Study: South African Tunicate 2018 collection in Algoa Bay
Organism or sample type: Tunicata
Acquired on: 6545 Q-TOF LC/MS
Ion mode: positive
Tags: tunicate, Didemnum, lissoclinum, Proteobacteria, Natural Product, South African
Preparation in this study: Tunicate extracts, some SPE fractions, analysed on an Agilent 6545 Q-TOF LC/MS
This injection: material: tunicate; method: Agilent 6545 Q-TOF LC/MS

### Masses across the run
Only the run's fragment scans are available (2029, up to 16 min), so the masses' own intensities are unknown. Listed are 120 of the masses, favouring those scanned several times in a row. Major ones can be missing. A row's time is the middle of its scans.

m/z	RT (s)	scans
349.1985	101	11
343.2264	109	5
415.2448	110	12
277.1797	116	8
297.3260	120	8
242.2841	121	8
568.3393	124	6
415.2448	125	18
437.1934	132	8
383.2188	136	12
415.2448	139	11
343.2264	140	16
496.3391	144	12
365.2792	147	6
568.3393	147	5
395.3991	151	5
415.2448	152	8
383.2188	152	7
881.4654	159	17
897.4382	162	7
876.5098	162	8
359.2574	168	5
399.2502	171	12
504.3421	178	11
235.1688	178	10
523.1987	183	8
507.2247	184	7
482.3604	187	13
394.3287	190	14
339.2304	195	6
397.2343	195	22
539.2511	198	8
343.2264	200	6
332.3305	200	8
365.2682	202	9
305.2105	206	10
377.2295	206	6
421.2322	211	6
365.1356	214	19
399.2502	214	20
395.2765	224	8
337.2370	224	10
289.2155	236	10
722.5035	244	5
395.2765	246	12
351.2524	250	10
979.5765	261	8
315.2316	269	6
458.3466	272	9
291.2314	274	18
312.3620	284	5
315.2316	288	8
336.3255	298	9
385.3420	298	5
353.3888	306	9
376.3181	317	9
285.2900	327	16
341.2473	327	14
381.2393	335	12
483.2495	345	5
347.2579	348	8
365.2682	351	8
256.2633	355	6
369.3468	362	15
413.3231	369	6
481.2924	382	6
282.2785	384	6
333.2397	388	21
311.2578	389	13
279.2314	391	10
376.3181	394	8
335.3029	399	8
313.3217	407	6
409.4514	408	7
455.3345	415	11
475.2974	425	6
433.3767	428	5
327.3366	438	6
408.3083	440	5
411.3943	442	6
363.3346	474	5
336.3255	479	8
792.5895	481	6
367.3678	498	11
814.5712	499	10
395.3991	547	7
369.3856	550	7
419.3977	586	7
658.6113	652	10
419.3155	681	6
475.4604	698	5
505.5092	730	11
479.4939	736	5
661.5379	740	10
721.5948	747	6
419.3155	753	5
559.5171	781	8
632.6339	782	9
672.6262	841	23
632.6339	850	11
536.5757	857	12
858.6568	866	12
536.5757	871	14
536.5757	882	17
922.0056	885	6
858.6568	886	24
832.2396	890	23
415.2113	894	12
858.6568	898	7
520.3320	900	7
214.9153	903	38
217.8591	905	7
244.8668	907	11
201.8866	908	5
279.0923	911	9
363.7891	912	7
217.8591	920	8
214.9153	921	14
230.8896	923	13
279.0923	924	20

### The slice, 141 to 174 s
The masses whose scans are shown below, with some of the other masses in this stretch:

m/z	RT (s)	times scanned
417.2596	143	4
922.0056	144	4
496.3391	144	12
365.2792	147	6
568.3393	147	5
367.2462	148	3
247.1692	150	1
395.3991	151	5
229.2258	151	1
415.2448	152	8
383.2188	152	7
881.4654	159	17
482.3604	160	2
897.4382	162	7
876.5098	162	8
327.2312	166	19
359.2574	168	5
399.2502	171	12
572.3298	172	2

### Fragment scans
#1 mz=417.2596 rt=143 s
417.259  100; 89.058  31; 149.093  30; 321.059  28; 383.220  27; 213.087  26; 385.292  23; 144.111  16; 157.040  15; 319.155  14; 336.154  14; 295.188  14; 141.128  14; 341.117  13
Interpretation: No confident match or formula.

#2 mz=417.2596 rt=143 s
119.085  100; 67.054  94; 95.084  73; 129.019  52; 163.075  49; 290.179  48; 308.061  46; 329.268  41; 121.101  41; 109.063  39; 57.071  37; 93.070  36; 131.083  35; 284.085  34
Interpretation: Low-mass fragments fit 121.101 C9H13+, 119.085 C9H11+, 95.084 C7H11+, 93.070 C7H9+, 67.054 C5H7+.

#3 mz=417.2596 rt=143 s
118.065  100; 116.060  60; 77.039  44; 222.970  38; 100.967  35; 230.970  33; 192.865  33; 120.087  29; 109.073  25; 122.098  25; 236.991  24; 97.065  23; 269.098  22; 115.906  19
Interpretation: Low-mass fragments fit 118.065 C8H8N+, 97.065 C6H9O+, 77.039 C6H5+.

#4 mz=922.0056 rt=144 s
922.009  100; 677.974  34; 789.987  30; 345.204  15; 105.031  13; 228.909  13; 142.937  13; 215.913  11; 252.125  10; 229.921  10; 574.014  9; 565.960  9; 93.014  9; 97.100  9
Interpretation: Low-mass fragments fit 97.100 C7H13+.

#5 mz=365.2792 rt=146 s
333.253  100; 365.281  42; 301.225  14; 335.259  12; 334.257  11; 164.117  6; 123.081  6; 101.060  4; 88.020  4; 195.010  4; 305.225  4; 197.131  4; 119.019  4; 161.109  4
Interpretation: Tentative composition C21H37N2O3+. Estimated probability 0.57.
Peak assignments: m/z 365.281 precursor; m/z 333.253 C20H33N2O2+ (CH4O lost); m/z 301.225 C19H29N2O+; m/z 123.081 C8H11O+; m/z 101.060 C5H9O2+

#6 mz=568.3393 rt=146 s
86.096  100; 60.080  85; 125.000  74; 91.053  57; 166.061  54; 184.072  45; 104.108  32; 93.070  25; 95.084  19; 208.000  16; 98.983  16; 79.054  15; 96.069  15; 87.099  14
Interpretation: Level 3: LPC 22:6 | C30H50NO7P | [M+H]+.
Peak assignments: m/z 208.000 C5H7NO6P+; m/z 166.061 C9H10O3+•; m/z 125.000 C2H6O4P+; m/z 98.983 H4O4P+; m/z 95.084 C7H11+; m/z 93.070 C7H9+; m/z 91.053 C7H7+; m/z 86.096 C5H12N+; m/z 79.054 C6H7+; m/z 60.080 C3H10N+

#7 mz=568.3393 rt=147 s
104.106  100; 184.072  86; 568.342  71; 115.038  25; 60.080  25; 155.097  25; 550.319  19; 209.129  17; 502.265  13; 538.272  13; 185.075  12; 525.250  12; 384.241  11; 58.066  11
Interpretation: lysophosphatidylcholine; LPC 22:6; C30H50NO7P; [M+H]+. Double-bond position and branching are not determined.
Peak assignments: m/z 568.342 precursor; m/z 209.129 C9H22O3P+; m/z 184.072 C5H15NO4P+; m/z 115.038 C5H7O3+; m/z 104.106 C5H14NO+; m/z 60.080 C3H10N+

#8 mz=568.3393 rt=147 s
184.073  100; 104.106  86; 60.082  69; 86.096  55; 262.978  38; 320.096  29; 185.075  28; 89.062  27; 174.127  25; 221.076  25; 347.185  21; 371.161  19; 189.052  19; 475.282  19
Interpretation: Lipid: LPC 22:6 (C30H50NO7P, [M+H]+). The chain is known only by its carbons and double bonds.
Peak assignments: m/z 475.282 C24H44O7P+ (C6H7N lost); m/z 371.161 C18H28O6P+; m/z 189.052 C4H14O6P+; m/z 184.073 C5H15NO4P+; m/z 174.127 C12H16N+; m/z 104.106 C5H14NO+; m/z 86.096 C5H12N+

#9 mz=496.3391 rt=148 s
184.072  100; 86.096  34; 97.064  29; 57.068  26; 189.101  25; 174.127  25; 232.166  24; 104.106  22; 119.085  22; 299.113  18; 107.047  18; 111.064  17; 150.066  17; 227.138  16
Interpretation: [M+H]+ of LPC 16:0, C24H50NO7P (rule-based lipid annotation).
Peak assignments: m/z 184.072 C5H15NO4P+; m/z 174.127 C12H16N+; m/z 119.085 C9H11+; m/z 104.106 C5H14NO+; m/z 97.064 C6H9O+; m/z 86.096 C5H12N+

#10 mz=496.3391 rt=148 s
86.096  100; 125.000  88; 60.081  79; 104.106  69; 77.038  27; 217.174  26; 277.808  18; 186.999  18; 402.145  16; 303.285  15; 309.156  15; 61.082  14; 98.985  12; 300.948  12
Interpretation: The ion is C24H51NO7P+. Estimated probability 1.00. Likely class: Glycerophospholipids.
Peak assignments: m/z 186.999 C3H8O7P+; m/z 125.000 C2H6O4P+; m/z 104.106 C5H14NO+; m/z 86.096 C5H12N+; m/z 77.038 C6H5+; m/z 60.081 C3H10N+

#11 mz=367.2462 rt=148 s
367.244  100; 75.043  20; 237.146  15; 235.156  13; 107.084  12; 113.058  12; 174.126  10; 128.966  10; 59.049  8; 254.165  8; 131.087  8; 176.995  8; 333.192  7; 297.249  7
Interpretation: Low-mass fragments fit 174.126 C12H16N+, 107.084 C8H11+, 59.049 C3H7O+.

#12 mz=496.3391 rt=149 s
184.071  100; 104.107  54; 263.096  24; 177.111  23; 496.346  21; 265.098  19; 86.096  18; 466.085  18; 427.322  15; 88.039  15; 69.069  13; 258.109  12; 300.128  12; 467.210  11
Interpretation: lysophosphatidylcholine; LPC 16:0; C24H50NO7P; [M+H]+.
Peak assignments: m/z 265.098 C14H18O3P+; m/z 258.109 C8H21NO6P+; m/z 104.107 C5H14NO+; m/z 88.039 C3H6NO2+; m/z 86.096 C5H12N+; m/z 69.069 C5H9+

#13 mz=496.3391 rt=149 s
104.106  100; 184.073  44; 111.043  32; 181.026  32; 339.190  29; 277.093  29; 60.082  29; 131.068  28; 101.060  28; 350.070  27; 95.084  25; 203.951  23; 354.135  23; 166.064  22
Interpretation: Lipid: LPC 16:0 (C24H50NO7P, [M+H]+).
Peak assignments: m/z 339.190 C15H32O6P+; m/z 184.073 C5H15NO4P+; m/z 181.026 C5H10O5P+; m/z 166.064 C12H8N+; m/z 104.106 C5H14NO+; m/z 101.060 C5H9O2+

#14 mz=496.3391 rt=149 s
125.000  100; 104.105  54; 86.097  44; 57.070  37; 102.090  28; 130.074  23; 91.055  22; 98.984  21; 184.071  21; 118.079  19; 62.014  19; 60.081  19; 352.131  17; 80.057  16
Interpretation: The ion is C24H51NO7P+. Estimated probability 1.00. Likely class: Glycerophospholipids.
Peak assignments: m/z 125.000 C2H6O4P+; m/z 102.090 C5H12NO+; m/z 98.984 H4O4P+; m/z 86.097 C5H12N+; m/z 60.081 C3H10N+; m/z 57.070 C4H9+

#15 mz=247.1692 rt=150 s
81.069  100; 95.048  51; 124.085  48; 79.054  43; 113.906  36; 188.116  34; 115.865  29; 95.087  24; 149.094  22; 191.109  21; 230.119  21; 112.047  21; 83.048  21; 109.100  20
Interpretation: Tentative composition C16H23O2+. Much of the strong signal is not assigned to this ion.

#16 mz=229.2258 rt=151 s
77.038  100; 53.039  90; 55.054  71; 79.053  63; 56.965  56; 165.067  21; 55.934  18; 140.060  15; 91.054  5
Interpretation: Low-mass fragments fit 55.054 C4H7+.

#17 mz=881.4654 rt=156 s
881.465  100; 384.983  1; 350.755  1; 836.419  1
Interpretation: Tentative composition C47H70NaO14+. A better scan would help confirm this.

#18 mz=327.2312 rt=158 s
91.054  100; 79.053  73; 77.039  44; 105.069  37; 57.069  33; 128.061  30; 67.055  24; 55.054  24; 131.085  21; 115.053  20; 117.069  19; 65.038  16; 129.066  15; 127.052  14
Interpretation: Ion C22H31O2+, likely [M+H]+ of C22H30O2; structure open. Estimated probability 0.83.
Peak assignments: m/z 131.085 C10H11+; m/z 128.061 C10H8+•; m/z 117.069 C9H9+; m/z 115.053 C9H7+; m/z 105.069 C8H9+; m/z 91.054 C7H7+; m/z 79.053 C6H7+; m/z 77.039 C6H5+; m/z 67.055 C5H7+; m/z 65.038 C5H5+; m/z 57.069 C4H9+; m/z 55.054 C4H7+

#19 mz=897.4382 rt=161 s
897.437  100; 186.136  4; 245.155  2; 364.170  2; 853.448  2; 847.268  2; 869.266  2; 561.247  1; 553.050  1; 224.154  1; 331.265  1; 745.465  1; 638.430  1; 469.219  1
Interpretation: The ion is C47H70KO14+. This ion alone may not settle the call.

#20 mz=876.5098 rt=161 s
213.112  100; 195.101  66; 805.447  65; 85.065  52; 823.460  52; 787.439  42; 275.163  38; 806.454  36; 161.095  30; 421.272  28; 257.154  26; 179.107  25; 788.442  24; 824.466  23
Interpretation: Ion C47H74NO14+, likely [M+NH4]+ of C47H70O14; structure open. Estimated probability 0.97.
Peak assignments: m/z 823.460 C47H67O12+ (2 H2O + NH3 lost); m/z 806.454 C47H66O11+•; m/z 805.447 C47H65O11+; m/z 788.442 C47H64O10+•; m/z 787.439 C47H63O10+; m/z 421.272 C28H37O3+; m/z 275.163 C17H23O3+; m/z 257.154 C17H21O2+; m/z 213.112 C11H17O4+; m/z 195.101 C11H15O3+; m/z 179.107 C11H15O2+; m/z 161.095 C11H13O+; m/z 85.065 C5H9O+
Possible structures for C47H70O14 [M+NH4]+ (probability): pectenotoxin 2, CC1=CC(C)CC2(C)CCC(O2)C23CCC(C)(CC(O2)C2OC(C)(CC2=O)C(O)C2CCC4(CCCC(O4)C(C)C(=O)OC4CC(C5(O)OCCC(C)C5O)OC4C=C1)O2)O3, p=0.24; CC1=CC(C)CC2(C)CCC(O2)C23CCC(C)(CC(O2)C2OC(C)(CC2=O)C2OC4(CCCC(O4)C(C)C(=O)OC4CC(C5(O)OCCC(C)C5O)OC4C=C1)CCC2O)O3, p=0.12; CC1=CC(C)CC2(C)CCC(O2)C23CCC(C)(CC(O2)C2OC(C)(CC2=O)C2OC4(CCCC(O4)C(C)C(=O)OC4C(C=C1)OC(C1(O)CC(C)CCO1)C4O)CCC2O)O3, p=0.05; something else, p=0.59

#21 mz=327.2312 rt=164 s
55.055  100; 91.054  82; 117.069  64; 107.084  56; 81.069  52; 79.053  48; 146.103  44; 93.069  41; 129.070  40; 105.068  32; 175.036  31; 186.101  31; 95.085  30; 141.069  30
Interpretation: Tentative composition C22H31O2+. Estimated probability 0.79.
Peak assignments: m/z 141.069 C11H9+; m/z 129.070 C10H9+; m/z 117.069 C9H9+; m/z 95.085 C7H11+; m/z 93.069 C7H9+; m/z 91.054 C7H7+; m/z 81.069 C6H9+; m/z 79.053 C6H7+; m/z 55.055 C4H7+

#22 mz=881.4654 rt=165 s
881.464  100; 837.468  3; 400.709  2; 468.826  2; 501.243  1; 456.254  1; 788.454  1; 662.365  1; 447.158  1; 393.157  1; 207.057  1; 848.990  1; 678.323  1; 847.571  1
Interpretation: Appears at about the same time as scan 20, and together they fit one molecule, C47H70O14, as [M+NH4]+ there and [M+Na]+ here. So this ion is probably C47H70NaO14+.
Peak assignments: m/z 881.464 precursor; m/z 837.468 C46H70NaO12+ (CO2 lost); m/z 662.365 C36H54O11+•; m/z 501.243 C26H38NaO8+; m/z 393.157 C13H29O13+
Possible structures for C47H70O14 [M+Na]+ (probability): pectenotoxin 2, CC1=CC(C)CC2(C)CCC(O2)C23CCC(C)(CC(O2)C2OC(C)(CC2=O)C(O)C2CCC4(CCCC(O4)C(C)C(=O)OC4CC(C5(O)OCCC(C)C5O)OC4C=C1)O2)O3, p=0.07; CC1=CC(C)CC2(C)CCC(O2)C23CCC(C)(CC(O2)C2OC(C)(CC2=O)C2OC4(CCCC(O4)C(C)C(=O)OC4CC(C5(O)OCCC(C)C5O)OC4C=C1)CCC2O)O3, p=0.03; something else, p=0.90

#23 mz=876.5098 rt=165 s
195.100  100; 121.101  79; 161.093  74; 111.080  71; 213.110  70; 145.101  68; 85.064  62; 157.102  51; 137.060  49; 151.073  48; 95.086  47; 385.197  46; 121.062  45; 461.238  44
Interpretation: Tentative composition C47H74NO14+. Estimated probability 0.79.
Peak assignments: m/z 213.110 C11H17O4+; m/z 195.100 C11H15O3+; m/z 145.101 C11H13+; m/z 137.060 C8H9O2+; m/z 121.101 C9H13+; m/z 111.080 C7H11O+; m/z 95.086 C7H11+; m/z 85.064 C5H9O+

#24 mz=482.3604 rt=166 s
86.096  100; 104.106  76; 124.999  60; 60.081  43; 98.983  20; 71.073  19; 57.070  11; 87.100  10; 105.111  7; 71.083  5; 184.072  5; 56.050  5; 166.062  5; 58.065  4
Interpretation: Ion C24H53NO6P+, likely [M+H]+ of C24H52NO6P; structure open. Estimated probability 0.82. Likely class: Glycerophospholipids.
Peak assignments: m/z 184.072 C5H15NO4P+; m/z 166.062 C5H13NO3P+; m/z 124.999 C2H6O4P+; m/z 104.106 C5H14NO+; m/z 98.983 H4O4P+; m/z 86.096 C5H12N+; m/z 60.081 C3H10N+; m/z 58.065 C3H8N+; m/z 57.070 C4H9+; m/z 56.050 C3H6N+

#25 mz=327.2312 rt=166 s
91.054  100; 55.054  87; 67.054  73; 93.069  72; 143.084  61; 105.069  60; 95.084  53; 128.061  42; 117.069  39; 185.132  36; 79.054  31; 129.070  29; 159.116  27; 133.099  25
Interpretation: Tentative composition C22H31O2+. Estimated probability 0.66.
Peak assignments: m/z 185.132 C14H17+; m/z 159.116 C12H15+; m/z 143.084 C11H11+; m/z 129.070 C10H9+; m/z 128.061 C10H8+•; m/z 117.069 C9H9+; m/z 105.069 C8H9+; m/z 93.069 C7H9+; m/z 91.054 C7H7+; m/z 79.054 C6H7+; m/z 67.054 C5H7+; m/z 55.054 C4H7+

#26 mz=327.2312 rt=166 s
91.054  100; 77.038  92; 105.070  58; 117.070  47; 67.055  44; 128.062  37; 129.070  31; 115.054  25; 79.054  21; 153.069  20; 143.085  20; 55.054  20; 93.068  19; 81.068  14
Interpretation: Ion C22H31O2+, likely [M+H]+ of C22H30O2; structure open. Estimated probability 0.83.
Peak assignments: m/z 153.069 C12H9+; m/z 143.085 C11H11+; m/z 129.070 C10H9+; m/z 128.062 C10H8+•; m/z 117.070 C9H9+; m/z 115.054 C9H7+; m/z 105.070 C8H9+; m/z 91.054 C7H7+; m/z 79.054 C6H7+; m/z 77.038 C6H5+; m/z 67.055 C5H7+; m/z 55.054 C4H7+

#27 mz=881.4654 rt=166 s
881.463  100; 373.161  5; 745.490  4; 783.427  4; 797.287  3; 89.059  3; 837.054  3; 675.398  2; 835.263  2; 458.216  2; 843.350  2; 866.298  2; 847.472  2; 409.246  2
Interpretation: Comes out with scan 20, and together they fit one molecule, C47H70O14, as [M+NH4]+ there and [M+Na]+ here. So this ion is probably C47H70NaO14+.

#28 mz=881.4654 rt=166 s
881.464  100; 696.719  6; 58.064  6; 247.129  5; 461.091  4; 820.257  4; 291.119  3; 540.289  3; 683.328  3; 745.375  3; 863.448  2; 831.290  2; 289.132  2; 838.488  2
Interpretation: Appears at about the same time as scan 20, and together they fit one molecule, C47H70O14, as [M+NH4]+ there and [M+Na]+ here. The ion is then C47H70NaO14+.
Peak assignments: m/z 881.464 precursor; m/z 863.448 C47H68NaO13+ (H2O lost); m/z 683.328 C34H51O14+; m/z 291.119 C14H20NaO5+; m/z 247.129 C13H20NaO3+

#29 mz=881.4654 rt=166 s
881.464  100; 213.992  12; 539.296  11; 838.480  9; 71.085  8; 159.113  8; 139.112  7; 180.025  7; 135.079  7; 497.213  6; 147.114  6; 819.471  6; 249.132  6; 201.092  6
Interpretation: Elutes with scan 20, and the two masses fit one molecule, C47H70O14, as [M+NH4]+ there and [M+Na]+ here. Going by this scan only: Low-mass fragments fit 139.112 C9H15O+, 71.085 C5H11+.

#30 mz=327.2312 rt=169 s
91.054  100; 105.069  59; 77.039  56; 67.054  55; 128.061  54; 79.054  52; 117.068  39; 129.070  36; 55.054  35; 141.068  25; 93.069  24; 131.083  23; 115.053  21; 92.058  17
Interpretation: The ion is C22H31O2+. Estimated probability 0.91.
Peak assignments: m/z 141.068 C11H9+; m/z 129.070 C10H9+; m/z 128.061 C10H8+•; m/z 115.053 C9H7+; m/z 105.069 C8H9+; m/z 93.069 C7H9+; m/z 91.054 C7H7+; m/z 79.054 C6H7+; m/z 77.039 C6H5+; m/z 67.054 C5H7+; m/z 55.054 C4H7+

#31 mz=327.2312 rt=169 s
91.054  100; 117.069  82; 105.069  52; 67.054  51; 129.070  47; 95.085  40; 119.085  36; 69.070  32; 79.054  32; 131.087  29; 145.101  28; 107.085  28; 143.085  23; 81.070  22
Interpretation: Tentative composition C22H31O2+. Estimated probability 0.89.
Peak assignments: m/z 145.101 C11H13+; m/z 143.085 C11H11+; m/z 129.070 C10H9+; m/z 119.085 C9H11+; m/z 117.069 C9H9+; m/z 107.085 C8H11+; m/z 105.069 C8H9+; m/z 95.085 C7H11+; m/z 91.054 C7H7+; m/z 81.070 C6H9+; m/z 79.054 C6H7+; m/z 69.070 C5H9+; m/z 67.054 C5H7+

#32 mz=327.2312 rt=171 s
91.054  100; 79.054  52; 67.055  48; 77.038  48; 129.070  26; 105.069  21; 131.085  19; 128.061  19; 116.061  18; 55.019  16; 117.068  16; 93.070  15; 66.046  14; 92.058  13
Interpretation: Ion C22H31O2+, likely [M+H]+ of C22H30O2; structure open. Estimated probability 0.82.
Peak assignments: m/z 131.085 C10H11+; m/z 129.070 C10H9+; m/z 128.061 C10H8+•; m/z 117.068 C9H9+; m/z 116.061 C9H8+•; m/z 105.069 C8H9+; m/z 93.070 C7H9+; m/z 91.054 C7H7+; m/z 79.054 C6H7+; m/z 77.038 C6H5+; m/z 67.055 C5H7+; m/z 55.019 C3H3O+

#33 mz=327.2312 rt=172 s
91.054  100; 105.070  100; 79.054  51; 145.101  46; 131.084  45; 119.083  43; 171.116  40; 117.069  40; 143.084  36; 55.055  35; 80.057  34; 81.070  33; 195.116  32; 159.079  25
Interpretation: Low-mass fragments fit 171.116 C13H15+, 145.101 C11H13+, 143.084 C11H11+, 117.069 C9H9+, 105.070 C8H9+, 91.054 C7H7+, 81.070 C6H9+, 79.054 C6H7+, 55.055 C4H7+.

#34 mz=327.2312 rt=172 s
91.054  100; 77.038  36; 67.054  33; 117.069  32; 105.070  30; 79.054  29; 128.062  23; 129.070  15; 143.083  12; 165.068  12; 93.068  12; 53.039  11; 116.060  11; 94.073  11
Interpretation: Ion C22H31O2+, likely [M+H]+ of C22H30O2; structure open. Estimated probability 0.83.
Peak assignments: m/z 129.070 C10H9+; m/z 128.062 C10H8+•; m/z 117.069 C9H9+; m/z 105.070 C8H9+; m/z 91.054 C7H7+; m/z 79.054 C6H7+; m/z 77.038 C6H5+; m/z 67.054 C5H7+; m/z 53.039 C4H5+

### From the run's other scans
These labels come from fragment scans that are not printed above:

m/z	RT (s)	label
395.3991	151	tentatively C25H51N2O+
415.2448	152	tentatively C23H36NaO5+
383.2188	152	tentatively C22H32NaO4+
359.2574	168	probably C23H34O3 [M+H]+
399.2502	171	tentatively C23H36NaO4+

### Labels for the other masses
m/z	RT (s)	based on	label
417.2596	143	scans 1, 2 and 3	unassigned
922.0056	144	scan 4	unassigned
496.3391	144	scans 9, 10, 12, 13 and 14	LPC 16:0, C24H50NO7P [M+H]+
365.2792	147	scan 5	tentatively C21H37N2O3+
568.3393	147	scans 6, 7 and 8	LPC 22:6, C30H50NO7P [M+H]+
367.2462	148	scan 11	unassigned
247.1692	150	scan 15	tentatively C16H23O2+ (the spectrum may be mixed)
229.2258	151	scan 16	unassigned
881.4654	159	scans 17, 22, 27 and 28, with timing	probably [M+Na]+ of the molecule that gives 876.5098 (C47H70O14)
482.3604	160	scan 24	probably C24H52NO6P [M+H]+
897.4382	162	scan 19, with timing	probably [M+K]+ of the molecule that gives 876.5098 (C47H70O14)
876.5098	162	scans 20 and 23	probably C47H70O14 [M+NH4]+
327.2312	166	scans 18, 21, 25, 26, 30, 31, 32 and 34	probably C22H30O2 [M+H]+
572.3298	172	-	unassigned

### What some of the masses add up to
- At 162 s, 3 masses probably come from one molecule, C47H70O14: 876.5098 [M+NH4]+, 881.4654 [M+Na]+ and 897.4382 [M+K]+.